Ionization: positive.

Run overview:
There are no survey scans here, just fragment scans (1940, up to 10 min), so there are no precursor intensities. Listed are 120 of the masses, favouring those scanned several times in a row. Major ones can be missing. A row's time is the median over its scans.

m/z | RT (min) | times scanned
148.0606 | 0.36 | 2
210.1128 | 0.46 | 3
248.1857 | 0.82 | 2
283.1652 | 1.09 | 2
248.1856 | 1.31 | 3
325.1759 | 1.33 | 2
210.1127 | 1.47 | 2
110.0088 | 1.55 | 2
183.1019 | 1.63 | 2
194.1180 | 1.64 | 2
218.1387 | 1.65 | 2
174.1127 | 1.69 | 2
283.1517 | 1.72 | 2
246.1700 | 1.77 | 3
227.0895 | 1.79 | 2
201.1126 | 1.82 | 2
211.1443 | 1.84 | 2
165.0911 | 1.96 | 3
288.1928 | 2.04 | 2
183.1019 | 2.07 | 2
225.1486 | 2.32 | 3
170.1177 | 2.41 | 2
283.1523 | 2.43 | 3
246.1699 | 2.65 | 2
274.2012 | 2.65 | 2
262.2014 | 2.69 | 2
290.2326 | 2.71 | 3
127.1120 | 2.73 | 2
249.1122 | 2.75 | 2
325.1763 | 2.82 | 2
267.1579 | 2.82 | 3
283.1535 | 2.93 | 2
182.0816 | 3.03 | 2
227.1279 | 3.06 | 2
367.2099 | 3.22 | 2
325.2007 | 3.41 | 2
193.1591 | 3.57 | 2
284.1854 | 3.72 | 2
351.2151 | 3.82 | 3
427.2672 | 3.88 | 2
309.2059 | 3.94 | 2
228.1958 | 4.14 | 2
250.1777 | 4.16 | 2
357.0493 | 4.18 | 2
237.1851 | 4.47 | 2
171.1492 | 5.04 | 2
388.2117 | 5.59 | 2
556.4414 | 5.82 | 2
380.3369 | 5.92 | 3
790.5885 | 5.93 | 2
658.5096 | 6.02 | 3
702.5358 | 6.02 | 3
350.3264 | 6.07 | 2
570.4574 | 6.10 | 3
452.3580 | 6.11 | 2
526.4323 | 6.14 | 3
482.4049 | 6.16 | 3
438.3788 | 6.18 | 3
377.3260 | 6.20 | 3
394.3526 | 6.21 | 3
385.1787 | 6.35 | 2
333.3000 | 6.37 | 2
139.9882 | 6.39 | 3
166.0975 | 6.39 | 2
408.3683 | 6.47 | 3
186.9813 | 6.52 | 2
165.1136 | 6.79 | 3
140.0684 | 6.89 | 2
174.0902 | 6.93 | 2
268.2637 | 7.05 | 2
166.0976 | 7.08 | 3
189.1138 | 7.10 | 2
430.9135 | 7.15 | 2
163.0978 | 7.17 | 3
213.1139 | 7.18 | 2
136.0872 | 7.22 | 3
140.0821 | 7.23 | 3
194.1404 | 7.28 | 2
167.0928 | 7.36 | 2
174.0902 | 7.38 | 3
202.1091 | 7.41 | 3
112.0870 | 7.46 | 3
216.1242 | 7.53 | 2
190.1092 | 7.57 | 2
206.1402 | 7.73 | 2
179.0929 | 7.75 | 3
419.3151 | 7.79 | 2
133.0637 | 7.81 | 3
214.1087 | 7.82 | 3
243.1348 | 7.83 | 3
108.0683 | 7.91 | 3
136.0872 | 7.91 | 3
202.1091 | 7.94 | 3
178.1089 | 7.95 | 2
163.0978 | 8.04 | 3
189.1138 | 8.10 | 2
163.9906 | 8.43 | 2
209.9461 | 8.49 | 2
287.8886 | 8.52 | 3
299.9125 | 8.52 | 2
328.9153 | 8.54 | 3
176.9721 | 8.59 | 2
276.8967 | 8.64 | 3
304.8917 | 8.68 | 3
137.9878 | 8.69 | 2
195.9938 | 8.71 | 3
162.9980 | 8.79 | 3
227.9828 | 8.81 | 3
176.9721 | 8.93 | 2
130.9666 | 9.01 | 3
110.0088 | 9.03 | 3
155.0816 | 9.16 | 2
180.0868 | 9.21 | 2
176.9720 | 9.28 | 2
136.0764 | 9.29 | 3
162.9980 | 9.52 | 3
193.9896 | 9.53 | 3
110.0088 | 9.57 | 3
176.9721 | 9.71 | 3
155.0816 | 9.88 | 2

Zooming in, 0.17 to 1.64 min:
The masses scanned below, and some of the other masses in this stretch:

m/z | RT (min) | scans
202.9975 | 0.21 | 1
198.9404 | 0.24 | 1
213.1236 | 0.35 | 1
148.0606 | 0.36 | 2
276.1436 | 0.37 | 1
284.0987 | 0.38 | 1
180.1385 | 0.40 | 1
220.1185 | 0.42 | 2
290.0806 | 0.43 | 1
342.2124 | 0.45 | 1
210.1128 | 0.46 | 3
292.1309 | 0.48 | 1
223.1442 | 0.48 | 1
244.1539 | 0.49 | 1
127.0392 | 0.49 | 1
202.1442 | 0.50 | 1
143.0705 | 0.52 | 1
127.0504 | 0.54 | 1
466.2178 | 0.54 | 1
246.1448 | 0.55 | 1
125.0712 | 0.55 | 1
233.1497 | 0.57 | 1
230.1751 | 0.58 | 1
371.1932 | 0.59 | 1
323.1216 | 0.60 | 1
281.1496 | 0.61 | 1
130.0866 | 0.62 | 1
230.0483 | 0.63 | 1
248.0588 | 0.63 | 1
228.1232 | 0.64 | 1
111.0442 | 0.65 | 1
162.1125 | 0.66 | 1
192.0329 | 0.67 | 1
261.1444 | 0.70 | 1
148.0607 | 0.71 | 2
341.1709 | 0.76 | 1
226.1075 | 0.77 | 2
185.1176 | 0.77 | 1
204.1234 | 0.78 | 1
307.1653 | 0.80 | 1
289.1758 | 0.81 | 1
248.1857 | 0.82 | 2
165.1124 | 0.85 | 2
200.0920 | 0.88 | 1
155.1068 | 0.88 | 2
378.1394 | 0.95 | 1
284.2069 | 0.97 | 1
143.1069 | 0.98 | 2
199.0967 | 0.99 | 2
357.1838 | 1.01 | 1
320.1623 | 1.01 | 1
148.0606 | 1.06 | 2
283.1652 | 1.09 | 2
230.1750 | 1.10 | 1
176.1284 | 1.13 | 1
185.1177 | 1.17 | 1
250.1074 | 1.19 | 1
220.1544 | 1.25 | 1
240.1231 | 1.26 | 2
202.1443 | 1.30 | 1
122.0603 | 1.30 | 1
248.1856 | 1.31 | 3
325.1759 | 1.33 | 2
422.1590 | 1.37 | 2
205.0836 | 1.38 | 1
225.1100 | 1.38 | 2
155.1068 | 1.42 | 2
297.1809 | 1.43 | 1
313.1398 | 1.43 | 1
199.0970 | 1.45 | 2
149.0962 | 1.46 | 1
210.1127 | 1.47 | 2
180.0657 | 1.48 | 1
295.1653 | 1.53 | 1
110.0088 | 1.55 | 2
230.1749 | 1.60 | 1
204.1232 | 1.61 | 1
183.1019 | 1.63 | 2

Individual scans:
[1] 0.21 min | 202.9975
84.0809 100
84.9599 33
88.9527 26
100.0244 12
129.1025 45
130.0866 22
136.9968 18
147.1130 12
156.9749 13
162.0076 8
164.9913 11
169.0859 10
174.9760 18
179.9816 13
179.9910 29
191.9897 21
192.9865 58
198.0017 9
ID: No formula scored well. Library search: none.

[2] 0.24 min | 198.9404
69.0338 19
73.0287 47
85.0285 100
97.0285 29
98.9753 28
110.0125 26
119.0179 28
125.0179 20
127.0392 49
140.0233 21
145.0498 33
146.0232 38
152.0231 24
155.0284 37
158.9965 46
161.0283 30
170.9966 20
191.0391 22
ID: No formula scored well. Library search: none.

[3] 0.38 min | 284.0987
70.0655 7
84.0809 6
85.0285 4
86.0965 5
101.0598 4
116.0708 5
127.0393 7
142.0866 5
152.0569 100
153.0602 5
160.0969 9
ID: Ion C10H14N5O5+, likely [M+H]+ of C10H13N5O5; structure open.
Possible structures for C10H13N5O5 [M+H]+ (probability):
Guanosine, Nc1nc2c(ncn2C2OC(CO)C(O)C2O)c(=O)[nH]1, p=0.10
Crotonoside, Nc1nc(O)nc2c1ncn2C1OC(CO)C(O)C1O, p=0.05
none of these, p=0.85
Annotated peaks:
m/z 70.0655 C4H8N+
m/z 84.0809 C5H10N+
m/z 101.0598 C5H9O2+ loss of C5H5N5O3
m/z 116.0708 C5H10NO2+ loss of C5H4N4O3
m/z 127.0393 C6H7O3+ loss of C4H7N5O2
m/z 142.0866 C7H12NO2+ loss of C3H2N4O3
m/z 152.0569 C5H6N5O+ loss of C5H8O4
m/z 160.0969 C7H14NO3+ loss of C3N4O2

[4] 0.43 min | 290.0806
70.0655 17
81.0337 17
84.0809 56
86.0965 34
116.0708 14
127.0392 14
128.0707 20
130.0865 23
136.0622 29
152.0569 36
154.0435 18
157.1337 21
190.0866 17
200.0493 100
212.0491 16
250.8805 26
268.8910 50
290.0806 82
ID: By mass alone: 130.0865 C6H12NO2+, 128.0707 C6H10NO2+, 127.0392 C6H7O3+, 116.0708 C5H10NO2+, 86.0965 C5H12N+, 84.0809 C5H10N+, 81.0337 C5H5O+, 70.0655 C4H8N+. Commonly read as 86.0965 (leucine or isoleucine immonium), 84.0809 (lysine or pipecolate immonium), 70.0655 (proline immonium), though other structures fit. No formula scored well. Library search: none.

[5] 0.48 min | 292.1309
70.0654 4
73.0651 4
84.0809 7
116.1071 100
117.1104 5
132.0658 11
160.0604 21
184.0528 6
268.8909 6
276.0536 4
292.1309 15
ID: By mass alone: 132.0658 C5H10NO3+, 116.1071 C6H14NO+, 84.0809 C5H10N+. Formula candidates: C12H23NO5P+, score 0.46. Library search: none.

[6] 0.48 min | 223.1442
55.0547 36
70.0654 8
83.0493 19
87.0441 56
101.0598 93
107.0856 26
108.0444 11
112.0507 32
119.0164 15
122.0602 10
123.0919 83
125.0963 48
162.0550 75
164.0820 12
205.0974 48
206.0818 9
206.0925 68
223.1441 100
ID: Tentative composition C12H19N2O2+.
Annotated peaks:
m/z 55.0547 C4H7+ loss of C8H12N2O2
m/z 70.0654 C4H8N+ loss of C8H11NO2
m/z 83.0493 C5H7O+ loss of C7H12N2O
m/z 87.0441 C4H7O2+ loss of C8H12N2
m/z 101.0598 C5H9O2+ loss of C7H10N2
m/z 107.0856 C8H11+ loss of C4H8N2O2
m/z 108.0444 C6H6NO+ loss of C6H13NO
m/z 122.0602 C7H8NO+ loss of C5H11NO
m/z 123.0919 C7H11N2+ loss of C5H8O2
m/z 125.0963 C8H13O+ loss of C4H6N2O
m/z 223.1441 C12H19N2O2+ precursor

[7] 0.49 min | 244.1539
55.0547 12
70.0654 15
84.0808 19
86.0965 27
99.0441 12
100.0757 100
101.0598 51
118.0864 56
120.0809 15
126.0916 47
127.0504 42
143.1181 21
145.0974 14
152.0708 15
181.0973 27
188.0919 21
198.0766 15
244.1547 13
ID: Tentative composition C12H22NO4+.
Annotated peaks:
m/z 55.0547 C4H7+ loss of C8H15NO4
m/z 70.0654 C4H8N+ loss of C8H14O4
m/z 84.0808 C5H10N+ loss of C7H12O4
m/z 86.0965 C5H12N+ loss of C7H10O4
m/z 99.0441 C5H7O2+ loss of C7H15NO2
m/z 100.0757 C5H10NO+ loss of C7H12O3
m/z 101.0598 C5H9O2+ loss of C7H13NO2
m/z 118.0864 C5H12NO2+ loss of C7H10O2
m/z 120.0809 C8H10N+
m/z 126.0916 C7H12NO+ loss of C5H10O3
m/z 188.0919 C8H14NO4+ loss of C4H8
m/z 244.1547 C12H22NO4+ precursor

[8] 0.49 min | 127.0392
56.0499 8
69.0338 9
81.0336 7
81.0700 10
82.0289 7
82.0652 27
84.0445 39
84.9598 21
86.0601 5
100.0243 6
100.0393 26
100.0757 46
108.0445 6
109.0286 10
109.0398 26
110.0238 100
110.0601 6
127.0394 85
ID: Ion formula C6H7O3+; adduct and structure open. A better scan would help confirm this.

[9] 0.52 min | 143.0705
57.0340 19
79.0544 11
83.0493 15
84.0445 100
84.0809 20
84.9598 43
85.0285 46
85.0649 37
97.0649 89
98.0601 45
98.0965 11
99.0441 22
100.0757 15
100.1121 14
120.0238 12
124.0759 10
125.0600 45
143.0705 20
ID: Mass differences fit H2O to 125.0600, CH2O2 to 97.0649, C2H4O2 to 83.0493, CH2O2 + H2O to 79.0544. By mass alone: 125.0600 C7H9O2+, 99.0441 C5H7O2+, 98.0601 C5H8NO+, 97.0649 C6H9O+, 85.0649 C5H9O+, 85.0285 C4H5O2+, 84.0445 C4H6NO+, 83.0493 C5H7O+, 79.0544 C6H7+, 57.0340 C3H5O+. Commonly read as 84.0445 (glutamate or glutamine fragment), though other structures fit. No formula scored well. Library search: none.

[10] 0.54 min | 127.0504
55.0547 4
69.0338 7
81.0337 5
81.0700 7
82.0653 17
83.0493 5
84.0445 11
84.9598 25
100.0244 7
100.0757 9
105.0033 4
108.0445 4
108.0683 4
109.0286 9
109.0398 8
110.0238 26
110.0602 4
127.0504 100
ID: Tentatively Thymine, Cc1cnc(O)nc1O (C5H6N2O2, [M+H]+).

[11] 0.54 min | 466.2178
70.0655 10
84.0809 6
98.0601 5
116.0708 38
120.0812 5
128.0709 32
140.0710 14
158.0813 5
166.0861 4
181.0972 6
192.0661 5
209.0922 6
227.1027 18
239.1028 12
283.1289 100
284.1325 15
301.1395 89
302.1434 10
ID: By mass alone: 158.0813 C7H12NO3+, 140.0710 C7H10NO2+, 128.0709 C6H10NO2+, 120.0812 C8H10N+, 116.0708 C5H10NO2+, 84.0809 C5H10N+, 70.0655 C4H8N+. No formula scored well. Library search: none.

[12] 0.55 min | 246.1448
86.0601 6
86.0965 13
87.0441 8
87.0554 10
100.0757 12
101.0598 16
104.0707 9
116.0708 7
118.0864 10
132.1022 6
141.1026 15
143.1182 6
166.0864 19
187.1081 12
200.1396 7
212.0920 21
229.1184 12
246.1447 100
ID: Ion C10H20N3O4+, likely [M+H]+ of C10H19N3O4; structure open. Likely class: Carboxylic acids and derivatives.
Possible structures for C10H19N3O4 [M+H]+ (probability):
Asparaginyl-Isoleucine, CCC(C)C(NC(=O)C(N)CC(N)=O)C(=O)O, p=0.06
Asn-Leu, CC(C)CC(NC(=O)C(N)CC(N)=O)C(=O)O, p=0.05
none of these, p=0.89
Annotated peaks:
m/z 86.0601 C4H8NO+ loss of C6H12N2O3
m/z 86.0965 C5H12N+ loss of C5H8N2O4
m/z 87.0441 C4H7O2+ loss of C6H13N3O2
m/z 87.0554 C3H7N2O+ loss of C7H13NO3
m/z 100.0757 C5H10NO+ loss of C5H10N2O3
m/z 101.0598 C5H9O2+ loss of C5H11N3O2
m/z 104.0707 C4H10NO2+ loss of C6H10N2O2
m/z 116.0708 C5H10NO2+ loss of C5H10N2O2
m/z 118.0864 C5H12NO2+ loss of C5H8N2O2
m/z 132.1022 C6H14NO2+ loss of C4H6N2O2
m/z 141.1026 C7H13N2O+ loss of C3H7NO3
m/z 143.1182 C7H15N2O+ loss of C3H5NO3
m/z 166.0864 C9H12NO2+
m/z 187.1081 C8H15N2O3+ loss of C2H5NO
m/z 200.1396 C9H18N3O2+ loss of CH2O2
m/z 229.1184 C10H17N2O4+ loss of NH3
m/z 246.1447 C10H20N3O4+ precursor

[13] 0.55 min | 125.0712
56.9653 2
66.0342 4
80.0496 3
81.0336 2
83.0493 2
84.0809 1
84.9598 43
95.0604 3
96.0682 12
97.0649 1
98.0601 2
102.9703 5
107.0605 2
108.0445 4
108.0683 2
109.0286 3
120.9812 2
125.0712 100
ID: Ion C6H9N2O+, likely [M+H]+ of C6H8N2O; structure open.

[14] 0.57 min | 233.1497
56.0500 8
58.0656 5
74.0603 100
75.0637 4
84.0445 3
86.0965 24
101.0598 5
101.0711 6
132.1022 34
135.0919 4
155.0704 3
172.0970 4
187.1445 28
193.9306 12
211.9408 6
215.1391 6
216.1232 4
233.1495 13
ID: Ion C10H21N2O4+, likely [M+H]+ of C10H20N2O4; structure open. Likely class: Carboxylic acids and derivatives.
Annotated peaks:
m/z 56.0500 C3H6N+ loss of C7H15NO4
m/z 58.0656 C3H8N+ loss of C7H13NO4
m/z 74.0603 C3H8NO+ loss of C7H13NO3
m/z 86.0965 C5H12N+ loss of C5H9NO4
m/z 101.0598 C5H9O2+ loss of C5H12N2O2
m/z 101.0711 C4H9N2O+ loss of C6H12O3
m/z 132.1022 C6H14NO2+ loss of C4H7NO2
m/z 187.1445 C9H19N2O2+ loss of CH2O2
m/z 215.1391 C10H19N2O3+ loss of H2O
m/z 216.1232 C10H18NO4+ loss of NH3
m/z 233.1495 C10H21N2O4+ precursor

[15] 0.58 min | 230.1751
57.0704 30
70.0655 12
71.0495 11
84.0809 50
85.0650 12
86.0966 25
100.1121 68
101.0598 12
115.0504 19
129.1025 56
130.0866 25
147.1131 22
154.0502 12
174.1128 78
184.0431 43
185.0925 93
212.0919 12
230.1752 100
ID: Tentative composition C12H24NO3+. This ion alone may not settle the call.
Annotated peaks:
m/z 57.0704 C4H9+ loss of C8H15NO3
m/z 70.0655 C4H8N+ loss of C8H16O3
m/z 71.0495 C4H7O+ loss of C8H17NO2
m/z 84.0809 C5H10N+ loss of C7H14O3
m/z 85.0650 C5H9O+ loss of C7H15NO2
m/z 86.0966 C5H12N+ loss of C7H12O3
m/z 100.1121 C6H14N+ loss of C6H10O3
m/z 101.0598 C5H9O2+ loss of C7H15NO
m/z 130.0866 C6H12NO2+ loss of C6H12O
m/z 174.1128 C8H16NO3+ loss of C4H8
m/z 230.1752 C12H24NO3+ precursor

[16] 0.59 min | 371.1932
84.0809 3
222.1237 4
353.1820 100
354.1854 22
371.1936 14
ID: Mass differences fit H2O to 353.1820. Formula candidates: C16H27N4O6+, score 0.39. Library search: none.

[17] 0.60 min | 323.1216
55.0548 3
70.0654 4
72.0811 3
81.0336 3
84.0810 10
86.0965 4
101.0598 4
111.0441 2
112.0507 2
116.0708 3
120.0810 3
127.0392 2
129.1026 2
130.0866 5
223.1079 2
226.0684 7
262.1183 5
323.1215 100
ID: Tentative composition C13H20N2NaO6+. This ion alone may not settle the call.
Annotated peaks:
m/z 55.0548 C4H7+
m/z 70.0654 C4H8N+
m/z 72.0811 C4H10N+
m/z 81.0336 C5H5O+
m/z 84.0810 C5H10N+
m/z 86.0965 C5H12N+
m/z 101.0598 C5H9O2+
m/z 111.0441 C6H7O2+
m/z 116.0708 C5H10NO2+
m/z 120.0810 C8H10N+
m/z 127.0392 C6H7O3+ loss of C7H13N2NaO3
m/z 129.1026 C6H13N2O+ loss of C7H7NaO5
m/z 130.0866 C6H12NO2+ loss of C7H8NNaO4
m/z 223.1079 C11H15N2O3+ loss of C2H5NaO3
m/z 226.0684 C8H13NNaO5+ loss of C5H7NO
m/z 323.1215 C13H20N2NaO6+ precursor

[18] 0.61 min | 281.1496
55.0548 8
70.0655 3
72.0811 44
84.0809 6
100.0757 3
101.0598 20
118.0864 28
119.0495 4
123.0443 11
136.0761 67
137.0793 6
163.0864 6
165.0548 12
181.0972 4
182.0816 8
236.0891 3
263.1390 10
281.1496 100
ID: [M+H]+ of C14H20N2O4; probably Tyrosyl-Valine, CC(C)C(NC(=O)C(N)Cc1ccc(O)cc1)C(=O)O or a near isomer. Likely class: Carboxylic acids and derivatives.
Possible structures for C14H20N2O4 [M+H]+ (probability):
Tyrosyl-Valine, CC(C)C(NC(=O)C(N)Cc1ccc(O)cc1)C(=O)O, p=0.43
none of these, p=0.57
Annotated peaks:
m/z 55.0548 C4H7+
m/z 70.0655 C4H8N+
m/z 72.0811 C4H10N+
m/z 84.0809 C5H10N+ loss of C9H11NO4
m/z 100.0757 C5H10NO+ loss of C9H11NO3
m/z 101.0598 C5H9O2+ loss of C9H12N2O2
m/z 118.0864 C5H12NO2+ loss of C9H9NO2
m/z 119.0495 C8H7O+ loss of C6H14N2O3
m/z 123.0443 C7H7O2+ loss of C7H14N2O2
m/z 136.0761 C8H10NO+ loss of C6H11NO3
m/z 163.0864 C9H11N2O+ loss of C5H10O3
m/z 165.0548 C9H9O3+ loss of C5H12N2O
m/z 181.0972 C9H13N2O2+ loss of C5H8O2
m/z 182.0816 C9H12NO3+ loss of C5H9NO
m/z 263.1390 C14H19N2O3+ loss of H2O
m/z 281.1496 C14H21N2O4+ precursor

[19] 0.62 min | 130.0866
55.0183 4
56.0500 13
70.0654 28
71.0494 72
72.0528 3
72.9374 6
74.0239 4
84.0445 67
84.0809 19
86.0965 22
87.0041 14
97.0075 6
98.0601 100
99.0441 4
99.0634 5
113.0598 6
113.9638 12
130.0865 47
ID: Ion C6H12NO2+, likely [M+H]+ of C6H11NO2; structure open.
Annotated peaks:
m/z 56.0500 C3H6N+ loss of C3H6O2
m/z 70.0654 C4H8N+ loss of C2H4O2
m/z 71.0494 C4H7O+ loss of C2H5NO
m/z 84.0445 C4H6NO+ loss of C2H6O
m/z 84.0809 C5H10N+ loss of CH2O2
m/z 86.0965 C5H12N+ loss of CO2
m/z 98.0601 C5H8NO+ loss of CH4O
m/z 113.0598 C6H9O2+ loss of NH3
m/z 130.0865 C6H12NO2+ precursor

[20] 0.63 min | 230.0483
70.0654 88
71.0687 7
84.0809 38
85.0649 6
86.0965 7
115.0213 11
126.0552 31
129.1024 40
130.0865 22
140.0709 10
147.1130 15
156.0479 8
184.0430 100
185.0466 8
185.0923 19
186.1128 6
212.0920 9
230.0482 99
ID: Ion C9H12NO4S+, likely [M+H]+ of C9H11NO4S; structure open. Likely class: Carboxylic acids and derivatives.
Possible structures for C9H11NO4S [M+H]+ (probability):
CC1=C(C)C(=O)N(C(CS)C(=O)O)C1=O (in silico), p=0.07
CC1=C(O)C(=O)C2(C)SCC(C(=O)O)N12, p=0.05
none of these, p=0.88
Annotated peaks:
m/z 70.0654 C4H8N+ loss of C5H4O4S
m/z 84.0809 C5H10N+ loss of C4H2O4S
m/z 85.0649 C5H9O+ loss of C4H3NO3S
m/z 115.0213 C5H7OS+ loss of C4H5NO3
m/z 126.0552 C6H8NO2+ loss of C3H4O2S
m/z 130.0865 C6H12NO2+ loss of C3O2S
m/z 140.0709 C7H10NO2+ loss of C2H2O2S
m/z 156.0479 C7H10NOS+ loss of C2H2O3
m/z 184.0430 C8H10NO2S+ loss of CH2O2
m/z 230.0482 C9H12NO4S+ precursor

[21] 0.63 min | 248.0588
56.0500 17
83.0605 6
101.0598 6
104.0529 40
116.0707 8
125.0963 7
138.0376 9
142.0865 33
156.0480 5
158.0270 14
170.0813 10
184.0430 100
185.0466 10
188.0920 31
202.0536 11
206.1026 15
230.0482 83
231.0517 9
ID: [M+H]+ of C9H13NO5S; a weak lead is CSCCC(NC(=O)C=CC(=O)O)C(=O)O or something close to it. Likely class: Carboxylic acids and derivatives.
Possible structures for C9H13NO5S [M+H]+ (probability):
CSCCC(NC(=O)C=CC(=O)O)C(=O)O, p=0.35
none of these, p=0.65
Annotated peaks:
m/z 56.0500 C3H6N+ loss of C6H8O5S
m/z 101.0598 C5H9O2+ loss of C4H5NO3S
m/z 104.0529 C4H10NS+ loss of C5H4O5
m/z 116.0707 C5H10NO2+ loss of C4H4O3S
m/z 125.0963 C8H13O+ loss of CHNO4S
m/z 138.0376 C7H8NS+ loss of C2H6O5
m/z 142.0865 C7H12NO2+ loss of C2H2O3S
m/z 156.0480 C7H10NOS+ loss of C2H4O4
m/z 158.0270 C6H8NO2S+ loss of C3H6O3
m/z 170.0813 C8H12NO3+ loss of CH2O2S
m/z 184.0430 C8H10NO2S+ loss of CH2O2 + H2O
m/z 188.0920 C8H14NO4+ loss of COS
m/z 202.0536 C8H12NO3S+ loss of CH2O2
m/z 230.0482 C9H12NO4S+ loss of H2O

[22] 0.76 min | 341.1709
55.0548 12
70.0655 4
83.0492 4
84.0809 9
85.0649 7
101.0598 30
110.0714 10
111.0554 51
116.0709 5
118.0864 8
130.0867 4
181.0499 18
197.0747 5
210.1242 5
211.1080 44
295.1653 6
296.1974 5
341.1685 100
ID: Mass differences fit CH2O2 to 295.1653. Formula candidates: C16H25N2O6+, score 0.89. The first would be C16H24N2O6 as [M+H]+. Assuming C16H25N2O6+: fragments: 295.1653 C15H23N2O4+, 211.1080 C10H15N2O3+, 181.0499 C9H9O4+, 130.0867 C6H12NO2+, 118.0864 C5H12NO2+, 116.0709 C5H10NO2+, 111.0554 C5H7N2O+, 101.0598 C5H9O2+, 85.0649 C5H9O+, 84.0809 C5H10N+, 83.0492 C5H7O+, 70.0655 C4H8N+, 55.0548 C4H7+. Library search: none.

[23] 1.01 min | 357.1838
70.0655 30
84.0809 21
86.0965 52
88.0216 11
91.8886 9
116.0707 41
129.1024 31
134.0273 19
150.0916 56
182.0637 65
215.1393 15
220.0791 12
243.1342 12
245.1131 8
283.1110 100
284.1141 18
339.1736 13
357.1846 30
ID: Ion C17H29N2O4S+, likely [M+H]+ of C17H28N2O4S; structure open.
Annotated peaks:
m/z 70.0655 C4H8N+
m/z 84.0809 C5H10N+
m/z 86.0965 C5H12N+
m/z 88.0216 C3H6NS+
m/z 116.0707 C5H10NO2+
m/z 129.1024 C6H13N2O+
m/z 134.0273 C4H8NO2S+
m/z 150.0916 C9H12NO+
m/z 182.0637 C9H12NOS+ loss of C8H17NO3
m/z 215.1393 C10H19N2O3+ loss of C7H10OS
m/z 243.1342 C11H19N2O4+ loss of C6H10S
m/z 283.1110 C13H19N2O3S+ loss of C4H10O
m/z 339.1736 C17H27N2O3S+ loss of H2O
m/z 357.1846 C17H29N2O4S+ precursor

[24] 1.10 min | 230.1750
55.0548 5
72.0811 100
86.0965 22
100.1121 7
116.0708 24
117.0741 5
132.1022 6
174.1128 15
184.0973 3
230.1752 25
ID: Ion C12H24NO3+, likely [M+H]+ of C12H23NO3; structure open. Likely class: Carboxylic acids and derivatives.
Annotated peaks:
m/z 55.0548 C4H7+ loss of C8H17NO3
m/z 72.0811 C4H10N+ loss of C8H14O3
m/z 86.0965 C5H12N+ loss of C7H12O3
m/z 100.1121 C6H14N+ loss of C6H10O3
m/z 116.0708 C5H10NO2+ loss of C7H14O
m/z 132.1022 C6H14NO2+ loss of C6H10O
m/z 174.1128 C8H16NO3+ loss of C4H8
m/z 230.1752 C12H24NO3+ precursor

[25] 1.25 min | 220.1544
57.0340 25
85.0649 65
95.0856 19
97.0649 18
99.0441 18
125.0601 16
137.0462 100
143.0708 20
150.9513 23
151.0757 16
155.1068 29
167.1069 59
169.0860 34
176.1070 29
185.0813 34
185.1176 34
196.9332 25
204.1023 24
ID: Ion formula C10H22NO4+; adduct and structure open.
Annotated peaks:
m/z 57.0340 C3H5O+ loss of C7H17NO3
m/z 85.0649 C5H9O+ loss of C5H13NO3
m/z 95.0856 C7H11+
m/z 97.0649 C6H9O+
m/z 99.0441 C5H7O2+
m/z 125.0601 C7H9O2+
m/z 143.0708 C7H11O3+
m/z 155.1068 C9H15O2+
m/z 167.1069 C10H15O2+ loss of 2 H2O + NH3
m/z 185.1176 C10H17O3+ loss of H2O + NH3

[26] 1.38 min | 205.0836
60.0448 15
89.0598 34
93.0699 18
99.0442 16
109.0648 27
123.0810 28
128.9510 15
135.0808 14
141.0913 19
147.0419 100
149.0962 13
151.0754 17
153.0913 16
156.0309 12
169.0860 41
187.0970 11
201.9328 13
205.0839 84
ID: Tentative composition C10H14NaO3+.
Annotated peaks:
m/z 89.0598 C4H9O2+ loss of C6H5NaO
m/z 93.0699 C7H9+ loss of C3H5NaO3
m/z 99.0442 C5H7O2+ loss of C5H7NaO
m/z 109.0648 C7H9O+ loss of C3H5NaO2
m/z 123.0810 C8H11O+ loss of C2H3NaO2
m/z 135.0808 C9H11O+ loss of CH3NaO2
m/z 141.0913 C8H13O2+ loss of C2HNaO
m/z 147.0419 C7H8NaO2+ loss of C3H6O
m/z 151.0754 C9H11O2+ loss of CH3NaO
m/z 153.0913 C9H13O2+ loss of CHNaO
m/z 169.0860 C9H13O3+ loss of CHNa
m/z 205.0839 C10H14NaO3+ precursor

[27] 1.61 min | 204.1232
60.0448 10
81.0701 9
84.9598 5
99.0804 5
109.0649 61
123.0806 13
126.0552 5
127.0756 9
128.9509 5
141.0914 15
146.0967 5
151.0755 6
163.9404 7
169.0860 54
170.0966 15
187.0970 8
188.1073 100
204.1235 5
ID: Ion formula C9H18NO4+; adduct and structure open.
Annotated peaks:
m/z 81.0701 C6H9+ loss of C3H9NO4
m/z 99.0804 C6H11O+ loss of C3H7NO3
m/z 109.0649 C7H9O+
m/z 123.0806 C8H11O+
m/z 127.0756 C7H11O2+ loss of C2H7NO2
m/z 141.0914 C8H13O2+ loss of CH5NO2
m/z 151.0755 C9H11O2+ loss of 2 H2O + NH3
m/z 169.0860 C9H13O3+ loss of H2O + NH3
m/z 187.0970 C9H15O4+ loss of NH3
m/z 204.1235 C9H18NO4+ precursor

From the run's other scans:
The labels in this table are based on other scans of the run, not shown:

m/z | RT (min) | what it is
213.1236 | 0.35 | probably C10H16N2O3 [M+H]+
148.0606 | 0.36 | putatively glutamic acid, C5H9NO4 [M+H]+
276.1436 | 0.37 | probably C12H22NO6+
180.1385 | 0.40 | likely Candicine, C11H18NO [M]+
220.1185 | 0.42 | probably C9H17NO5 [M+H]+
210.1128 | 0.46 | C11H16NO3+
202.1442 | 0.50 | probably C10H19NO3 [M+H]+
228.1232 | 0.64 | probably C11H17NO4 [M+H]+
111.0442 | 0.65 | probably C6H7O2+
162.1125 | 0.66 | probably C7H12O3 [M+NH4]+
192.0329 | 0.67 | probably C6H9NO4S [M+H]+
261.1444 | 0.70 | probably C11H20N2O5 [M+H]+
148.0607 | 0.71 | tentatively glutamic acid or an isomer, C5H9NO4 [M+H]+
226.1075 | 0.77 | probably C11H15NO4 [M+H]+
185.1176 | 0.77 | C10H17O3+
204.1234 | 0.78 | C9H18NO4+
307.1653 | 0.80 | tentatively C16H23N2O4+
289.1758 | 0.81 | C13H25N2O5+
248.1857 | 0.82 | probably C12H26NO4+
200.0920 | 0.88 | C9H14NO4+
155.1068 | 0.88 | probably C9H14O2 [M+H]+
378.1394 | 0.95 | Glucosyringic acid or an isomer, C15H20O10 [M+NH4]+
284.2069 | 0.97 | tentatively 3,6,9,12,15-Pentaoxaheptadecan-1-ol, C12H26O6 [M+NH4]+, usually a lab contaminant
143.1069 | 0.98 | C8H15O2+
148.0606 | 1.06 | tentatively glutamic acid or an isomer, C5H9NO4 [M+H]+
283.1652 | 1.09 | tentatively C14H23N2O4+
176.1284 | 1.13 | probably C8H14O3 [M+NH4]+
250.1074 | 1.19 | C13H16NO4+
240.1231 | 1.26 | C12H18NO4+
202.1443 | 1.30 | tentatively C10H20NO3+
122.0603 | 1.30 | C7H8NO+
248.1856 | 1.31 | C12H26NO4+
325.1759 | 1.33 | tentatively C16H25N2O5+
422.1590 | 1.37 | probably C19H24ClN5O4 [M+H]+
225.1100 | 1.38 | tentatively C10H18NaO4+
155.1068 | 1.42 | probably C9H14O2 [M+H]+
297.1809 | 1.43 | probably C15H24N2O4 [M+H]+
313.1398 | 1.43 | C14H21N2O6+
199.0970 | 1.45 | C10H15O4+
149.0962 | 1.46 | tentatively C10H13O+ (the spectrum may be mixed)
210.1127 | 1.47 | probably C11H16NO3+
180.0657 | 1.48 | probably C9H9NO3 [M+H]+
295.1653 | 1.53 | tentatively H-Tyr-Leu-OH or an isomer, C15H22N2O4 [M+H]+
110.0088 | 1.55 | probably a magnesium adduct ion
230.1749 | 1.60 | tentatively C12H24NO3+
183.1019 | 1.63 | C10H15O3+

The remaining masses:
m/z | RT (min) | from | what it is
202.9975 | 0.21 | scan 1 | unassigned
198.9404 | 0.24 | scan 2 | unassigned
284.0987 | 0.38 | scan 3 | probably C10H13N5O5 [M+H]+
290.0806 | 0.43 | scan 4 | unassigned
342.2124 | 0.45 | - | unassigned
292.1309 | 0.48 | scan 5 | unassigned
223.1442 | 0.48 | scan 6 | tentatively C12H19N2O2+
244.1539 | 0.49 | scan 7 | tentatively C12H22NO4+
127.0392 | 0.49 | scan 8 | probably C6H7O3+
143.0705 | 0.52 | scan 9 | unassigned
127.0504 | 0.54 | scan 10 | tentatively Thymine, C5H6N2O2 [M+H]+
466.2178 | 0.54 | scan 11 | unassigned
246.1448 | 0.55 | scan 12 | probably C10H19N3O4 [M+H]+
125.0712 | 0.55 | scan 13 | probably C6H8N2O [M+H]+
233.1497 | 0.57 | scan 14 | probably C10H20N2O4 [M+H]+
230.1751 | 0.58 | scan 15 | tentatively C12H24NO3+
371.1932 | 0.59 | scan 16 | unassigned
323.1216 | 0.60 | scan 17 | tentatively C13H20N2NaO6+
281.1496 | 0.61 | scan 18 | likely Tyrosyl-Valine or an isomer, C14H20N2O4 [M+H]+
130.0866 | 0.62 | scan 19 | probably C6H11NO2 [M+H]+
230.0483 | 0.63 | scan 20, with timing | probably [M+H-H2O]+ of the molecule that gives 248.0588 (tentatively CSCCC(NC(=O)C=CC(=O)O)C(=O)O or an isomer)
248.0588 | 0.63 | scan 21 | tentatively CSCCC(NC(=O)C=CC(=O)O)C(=O)O or an isomer, C9H13NO5S [M+H]+
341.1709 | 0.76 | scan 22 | unassigned
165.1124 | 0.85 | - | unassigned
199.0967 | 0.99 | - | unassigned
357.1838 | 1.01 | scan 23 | probably C17H28N2O4S [M+H]+
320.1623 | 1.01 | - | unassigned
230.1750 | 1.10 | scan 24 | probably C12H23NO3 [M+H]+
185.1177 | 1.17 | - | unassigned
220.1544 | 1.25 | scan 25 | C10H22NO4+
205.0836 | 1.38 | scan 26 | tentatively C10H14NaO3+
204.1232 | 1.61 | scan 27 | C9H18NO4+

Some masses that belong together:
- At 0.63 min, 2 masses probably come from one molecule, tentatively CSCCC(NC(=O)C=CC(=O)O)C(=O)O or an isomer (C9H13NO5S): 248.0588 [M+H]+ and 230.0483 [M+H-H2O]+.